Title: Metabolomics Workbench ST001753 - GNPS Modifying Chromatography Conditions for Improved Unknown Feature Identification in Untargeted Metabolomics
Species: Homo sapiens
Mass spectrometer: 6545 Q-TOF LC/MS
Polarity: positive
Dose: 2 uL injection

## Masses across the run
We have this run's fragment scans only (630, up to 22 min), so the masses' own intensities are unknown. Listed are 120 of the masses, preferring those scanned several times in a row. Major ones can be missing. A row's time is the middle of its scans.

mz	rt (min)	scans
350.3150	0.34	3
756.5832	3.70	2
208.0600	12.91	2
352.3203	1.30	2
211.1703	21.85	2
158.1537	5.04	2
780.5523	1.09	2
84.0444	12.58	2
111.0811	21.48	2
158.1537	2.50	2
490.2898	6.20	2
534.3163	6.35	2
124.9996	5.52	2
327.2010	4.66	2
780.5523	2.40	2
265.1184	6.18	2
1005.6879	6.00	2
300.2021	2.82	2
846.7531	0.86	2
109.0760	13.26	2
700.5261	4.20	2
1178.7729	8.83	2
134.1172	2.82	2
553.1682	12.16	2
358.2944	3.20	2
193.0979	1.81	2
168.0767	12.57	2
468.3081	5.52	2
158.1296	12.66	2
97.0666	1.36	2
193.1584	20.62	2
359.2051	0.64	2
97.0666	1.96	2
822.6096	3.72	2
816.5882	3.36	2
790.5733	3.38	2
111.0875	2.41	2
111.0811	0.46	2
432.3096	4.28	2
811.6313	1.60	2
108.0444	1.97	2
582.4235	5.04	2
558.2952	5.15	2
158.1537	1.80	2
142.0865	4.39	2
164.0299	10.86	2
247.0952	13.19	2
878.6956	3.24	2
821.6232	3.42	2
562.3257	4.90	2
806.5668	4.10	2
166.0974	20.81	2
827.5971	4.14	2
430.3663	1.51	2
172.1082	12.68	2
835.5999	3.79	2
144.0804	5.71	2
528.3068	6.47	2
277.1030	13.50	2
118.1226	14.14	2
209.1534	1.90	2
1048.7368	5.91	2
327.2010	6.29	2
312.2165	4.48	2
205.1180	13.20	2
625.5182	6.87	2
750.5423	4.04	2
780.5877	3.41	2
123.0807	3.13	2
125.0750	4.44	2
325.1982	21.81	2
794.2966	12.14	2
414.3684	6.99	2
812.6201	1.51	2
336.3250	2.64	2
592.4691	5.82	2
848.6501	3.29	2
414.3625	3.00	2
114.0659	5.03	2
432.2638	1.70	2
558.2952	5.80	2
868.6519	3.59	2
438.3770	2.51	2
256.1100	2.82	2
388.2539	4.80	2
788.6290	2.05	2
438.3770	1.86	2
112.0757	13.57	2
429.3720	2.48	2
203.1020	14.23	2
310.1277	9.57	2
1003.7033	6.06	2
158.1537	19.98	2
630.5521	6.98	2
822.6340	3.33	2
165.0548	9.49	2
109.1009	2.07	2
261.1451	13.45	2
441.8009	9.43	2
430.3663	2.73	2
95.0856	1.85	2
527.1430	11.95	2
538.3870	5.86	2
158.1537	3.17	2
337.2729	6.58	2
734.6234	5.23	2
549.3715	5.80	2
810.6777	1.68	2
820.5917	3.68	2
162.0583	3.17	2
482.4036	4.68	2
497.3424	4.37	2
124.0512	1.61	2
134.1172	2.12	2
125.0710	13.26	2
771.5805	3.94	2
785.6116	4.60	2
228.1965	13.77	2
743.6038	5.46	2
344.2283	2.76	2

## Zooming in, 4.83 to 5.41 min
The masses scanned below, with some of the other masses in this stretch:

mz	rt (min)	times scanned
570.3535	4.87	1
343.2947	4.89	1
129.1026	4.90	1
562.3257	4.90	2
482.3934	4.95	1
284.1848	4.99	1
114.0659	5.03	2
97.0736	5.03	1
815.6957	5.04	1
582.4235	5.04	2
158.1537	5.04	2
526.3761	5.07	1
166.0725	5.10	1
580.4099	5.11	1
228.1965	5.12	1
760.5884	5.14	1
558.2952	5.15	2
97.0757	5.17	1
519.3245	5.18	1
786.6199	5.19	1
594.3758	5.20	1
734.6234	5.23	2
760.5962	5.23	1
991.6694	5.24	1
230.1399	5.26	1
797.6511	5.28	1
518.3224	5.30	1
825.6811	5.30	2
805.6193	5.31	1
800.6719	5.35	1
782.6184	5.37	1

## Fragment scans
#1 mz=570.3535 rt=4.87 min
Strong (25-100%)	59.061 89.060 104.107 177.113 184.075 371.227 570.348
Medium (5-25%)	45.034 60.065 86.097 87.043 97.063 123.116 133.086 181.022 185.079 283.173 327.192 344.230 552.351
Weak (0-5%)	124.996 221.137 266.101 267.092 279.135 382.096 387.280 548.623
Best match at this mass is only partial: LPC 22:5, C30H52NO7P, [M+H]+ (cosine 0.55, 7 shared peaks). By mass alone: 104.107 C5H14NO+, 89.060 C4H9O2+, 87.043 C4H7O2+, 86.097 C5H12N+, 59.061 C2H7N2+, 45.034 C2H5O+.

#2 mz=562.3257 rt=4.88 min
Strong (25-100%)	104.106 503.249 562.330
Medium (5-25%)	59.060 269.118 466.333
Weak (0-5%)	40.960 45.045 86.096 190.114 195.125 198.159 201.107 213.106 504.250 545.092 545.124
Tentatively the lipid LPC 18:0 (C26H54NO7P, [M+K]+). Another ion of the same compound would help confirm this. Confidence 0.53.
Peak formulas, by exact mass: 562.330 C26H54KNO7P+ precursor | 104.106 C5H14NO+

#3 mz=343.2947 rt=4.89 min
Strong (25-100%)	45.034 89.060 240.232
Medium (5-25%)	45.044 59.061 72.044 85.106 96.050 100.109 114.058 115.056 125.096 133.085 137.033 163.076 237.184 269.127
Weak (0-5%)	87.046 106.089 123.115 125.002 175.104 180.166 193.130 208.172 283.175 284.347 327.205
Ion formula probably C19H39N2O3+. Confidence 0.78.
Peak formulas, by exact mass: 240.232 C15H30NO+ | 163.076 C10H11O2+ | 125.096 C8H13O+ | 72.044 C3H6NO+ | 59.061 C2H7N2+ | 45.034 C2H5O+

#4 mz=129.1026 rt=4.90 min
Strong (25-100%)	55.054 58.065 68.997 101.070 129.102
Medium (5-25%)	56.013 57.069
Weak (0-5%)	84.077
Ion C6H13N2O+, likely [M+H]+ of C6H12N2O; structure open. Confidence 0.94.
Peak formulas, by exact mass: 129.102 C6H13N2O+ precursor | 101.070 C4H9N2O+ loss of C2H4 | 58.065 C3H8N+ loss of C3H5NO | 57.069 C4H9+ loss of C2H4N2O | 56.013 C2H2NO+ loss of C4H11N | 55.054 C4H7+ loss of C2H6N2O

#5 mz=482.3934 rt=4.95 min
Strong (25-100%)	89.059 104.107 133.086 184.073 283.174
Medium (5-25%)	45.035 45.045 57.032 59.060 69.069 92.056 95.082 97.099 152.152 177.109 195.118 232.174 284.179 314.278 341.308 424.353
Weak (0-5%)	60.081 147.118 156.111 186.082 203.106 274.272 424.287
By mass alone: 104.107 C5H14NO+, 89.059 C4H9O2+, 69.069 C5H9+, 59.060 C2H7N2+, 57.032 C3H5O+, 45.035 C2H5O+.

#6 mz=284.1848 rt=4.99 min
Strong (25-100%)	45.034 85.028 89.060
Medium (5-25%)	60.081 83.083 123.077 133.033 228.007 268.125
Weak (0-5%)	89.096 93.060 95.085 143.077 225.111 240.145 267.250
acylcarnitine; CAR 8:2; C15H25NO4; [M+H]+.
Peak formulas, by exact mass: 225.111 C12H17O4+ loss of C3H9N | 85.028 C4H5O2+ | 60.081 C3H10N+ | 45.034 C2H5O+

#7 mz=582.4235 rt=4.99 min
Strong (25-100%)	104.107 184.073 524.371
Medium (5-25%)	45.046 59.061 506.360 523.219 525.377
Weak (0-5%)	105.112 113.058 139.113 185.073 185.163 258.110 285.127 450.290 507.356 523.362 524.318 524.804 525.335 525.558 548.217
By mass alone: 104.107 C5H14NO+, 59.061 C2H7N2+.

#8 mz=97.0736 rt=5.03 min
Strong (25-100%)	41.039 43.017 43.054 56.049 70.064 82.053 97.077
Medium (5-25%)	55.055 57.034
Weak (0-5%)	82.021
By mass alone: 70.064 C4H8N+, 43.054 C3H7+.

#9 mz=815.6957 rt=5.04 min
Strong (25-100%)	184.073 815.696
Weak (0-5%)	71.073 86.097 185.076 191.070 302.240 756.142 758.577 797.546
Fragments are those of a sphingomyelin. Mass fits SM 42:1;O2, C47H95N2O6P, as [M+H]+. Sum composition; the individual chains are not resolved.
Peak formulas, by exact mass: 815.696 C47H96N2O6P+ precursor | 184.073 C5H15NO4P+

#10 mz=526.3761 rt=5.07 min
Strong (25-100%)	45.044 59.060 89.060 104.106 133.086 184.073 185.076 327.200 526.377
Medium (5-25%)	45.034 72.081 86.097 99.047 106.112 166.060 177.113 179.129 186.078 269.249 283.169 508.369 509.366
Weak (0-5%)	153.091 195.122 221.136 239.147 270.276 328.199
By mass alone: 133.086 C6H13O3+, 104.106 C5H14NO+, 89.060 C4H9O2+, 86.097 C5H12N+, 72.081 C4H10N+, 59.060 C2H7N2+, 45.034 C2H5O+.

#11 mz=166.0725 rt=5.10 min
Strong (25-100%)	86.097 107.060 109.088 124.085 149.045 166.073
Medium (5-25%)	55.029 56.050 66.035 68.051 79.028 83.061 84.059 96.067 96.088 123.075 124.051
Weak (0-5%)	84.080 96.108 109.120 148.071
Ion C6H8N5O+, likely [M+H]+ of C6H7N5O; structure open.

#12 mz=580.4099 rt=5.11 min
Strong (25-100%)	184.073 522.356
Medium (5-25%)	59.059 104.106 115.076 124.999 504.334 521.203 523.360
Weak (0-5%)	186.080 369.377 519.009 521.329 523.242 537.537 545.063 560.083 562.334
By mass alone: 104.106 C5H14NO+, 59.059 C2H7N2+.

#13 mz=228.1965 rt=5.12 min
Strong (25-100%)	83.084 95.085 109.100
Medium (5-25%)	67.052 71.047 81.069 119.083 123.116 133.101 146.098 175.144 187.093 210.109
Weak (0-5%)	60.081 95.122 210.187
Ion formula probably C13H26NO2+. The call may need more than this one scan. Confidence 0.84.
Peak formulas, by exact mass: 133.101 C10H13+ | 123.116 C9H15+ | 109.100 C8H13+ | 95.085 C7H11+ | 81.069 C6H9+ | 60.081 C3H10N+

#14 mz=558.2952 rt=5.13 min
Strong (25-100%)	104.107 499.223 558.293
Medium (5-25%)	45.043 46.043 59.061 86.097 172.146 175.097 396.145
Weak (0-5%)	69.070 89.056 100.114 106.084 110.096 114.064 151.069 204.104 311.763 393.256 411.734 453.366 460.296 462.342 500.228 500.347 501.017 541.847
Tentatively the lipid LPC 18:2 (C26H50NO7P, [M+K]+). Confidence 0.54.
Peak formulas, by exact mass: 558.293 C26H50KNO7P+ precursor | 499.223 C23H41KO7P+ loss of C3H9N | 460.296 C22H48KNO4P+ loss of C4H2O3 | 175.097 C8H15O4+ | 104.107 C5H14NO+ | 86.097 C5H12N+

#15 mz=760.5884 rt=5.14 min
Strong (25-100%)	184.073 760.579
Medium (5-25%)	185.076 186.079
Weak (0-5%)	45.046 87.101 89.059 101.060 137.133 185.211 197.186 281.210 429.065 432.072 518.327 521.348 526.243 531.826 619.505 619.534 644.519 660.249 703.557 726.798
Fragments are those of a phosphatidylcholine. Mass fits PC 34:1, C42H82NO8P, as [M+H]+.
Peak formulas, by exact mass: 760.579 C42H83NO8P+ precursor | 184.073 C5H15NO4P+ | 101.060 C5H9O2+

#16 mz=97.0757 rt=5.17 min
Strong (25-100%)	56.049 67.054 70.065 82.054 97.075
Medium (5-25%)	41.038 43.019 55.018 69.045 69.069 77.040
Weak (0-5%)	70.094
The ion is C5H9N2+.

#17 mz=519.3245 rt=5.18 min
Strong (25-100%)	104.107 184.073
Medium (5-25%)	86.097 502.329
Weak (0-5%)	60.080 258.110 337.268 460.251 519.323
Tentative formulas, best first: C29H47N2O4S+ 0.13. By mass alone: 104.107 C5H14NO+, 86.097 C5H12N+.

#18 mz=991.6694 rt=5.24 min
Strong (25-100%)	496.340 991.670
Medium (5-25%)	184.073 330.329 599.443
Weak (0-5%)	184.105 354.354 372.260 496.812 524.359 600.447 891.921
Ion formula probably C48H101N2O14P2+. Confidence 0.82.
Peak formulas, by exact mass: 991.670 C48H101N2O14P2+ precursor | 184.073 C5H15NO4P+

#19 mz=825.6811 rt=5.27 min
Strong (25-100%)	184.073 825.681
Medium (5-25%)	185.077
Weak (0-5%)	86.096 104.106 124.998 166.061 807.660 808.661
Ion formula probably C48H94N2O6P+. Confidence 0.66.
Peak formulas, by exact mass: 825.681 C48H94N2O6P+ precursor | 184.073 C5H15NO4P+

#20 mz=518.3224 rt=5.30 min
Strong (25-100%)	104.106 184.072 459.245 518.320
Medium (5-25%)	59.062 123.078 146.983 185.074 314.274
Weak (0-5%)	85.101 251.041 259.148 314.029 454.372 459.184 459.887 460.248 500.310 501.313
Probably LPC 16:0, C24H50NO7P, as [M+Na]+. Confidence 0.87.
Peak formulas, by exact mass: 518.320 C24H50NNaO7P+ precursor | 459.245 C21H41NaO7P+ loss of C3H9N | 146.983 C4H4O4P+ | 123.078 C6H12NaO+ | 104.106 C5H14NO+

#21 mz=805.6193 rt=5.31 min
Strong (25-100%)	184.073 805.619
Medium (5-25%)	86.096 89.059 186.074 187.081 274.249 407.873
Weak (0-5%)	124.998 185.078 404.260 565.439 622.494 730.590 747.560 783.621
By mass alone: 89.059 C4H9O2+, 86.096 C5H12N+.

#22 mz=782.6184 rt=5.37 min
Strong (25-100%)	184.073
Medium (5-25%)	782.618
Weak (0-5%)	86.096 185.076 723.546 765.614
Ion C44H85N3O6P+, likely [M+NH4]+ of C44H81N2O6P; structure open. Confidence 0.79.
Peak formulas, by exact mass: 782.618 C44H85N3O6P+ precursor | 184.073 C5H15NO4P+

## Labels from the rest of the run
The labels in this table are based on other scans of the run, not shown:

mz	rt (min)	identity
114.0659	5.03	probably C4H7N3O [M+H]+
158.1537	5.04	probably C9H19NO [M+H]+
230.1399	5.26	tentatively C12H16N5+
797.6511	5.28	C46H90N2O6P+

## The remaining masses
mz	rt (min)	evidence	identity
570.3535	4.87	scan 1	not assigned
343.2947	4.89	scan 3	tentatively C19H39N2O3+
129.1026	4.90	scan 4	probably C6H12N2O [M+H]+
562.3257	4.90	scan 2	tentatively LPC 18:0, C26H54NO7P [M+K]+
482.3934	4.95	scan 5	not assigned
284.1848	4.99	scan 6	CAR 8:2, C15H25NO4 [M+H]+
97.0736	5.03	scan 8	not assigned
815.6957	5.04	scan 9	SM 42:1;O2, C47H95N2O6P [M+H]+
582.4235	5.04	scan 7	not assigned
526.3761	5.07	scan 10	not assigned
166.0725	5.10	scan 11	probably C6H7N5O [M+H]+
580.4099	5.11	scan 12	not assigned
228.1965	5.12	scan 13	tentatively C13H26NO2+
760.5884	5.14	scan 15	PC 34:1, C42H82NO8P [M+H]+
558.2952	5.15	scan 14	tentatively LPC 18:2, C26H50NO7P [M+K]+
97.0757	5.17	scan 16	probably C5H9N2+
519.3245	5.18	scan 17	not assigned
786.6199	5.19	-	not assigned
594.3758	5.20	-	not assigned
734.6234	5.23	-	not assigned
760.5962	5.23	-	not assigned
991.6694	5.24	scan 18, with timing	probably [2M+H]+ of the molecule that gives 518.3224 (likely LPC 16:0)
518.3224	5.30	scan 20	likely LPC 16:0, C24H50NO7P [M+Na]+
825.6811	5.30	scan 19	tentatively C48H94N2O6P+
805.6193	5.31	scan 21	not assigned
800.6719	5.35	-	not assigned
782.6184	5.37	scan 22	probably C44H81N2O6P [M+NH4]+

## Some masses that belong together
- At 5.30 min, 2 masses probably come from one molecule, likely LPC 16:0 (C24H50NO7P): 518.3224 [M+Na]+ and 991.6694 [2M+H]+.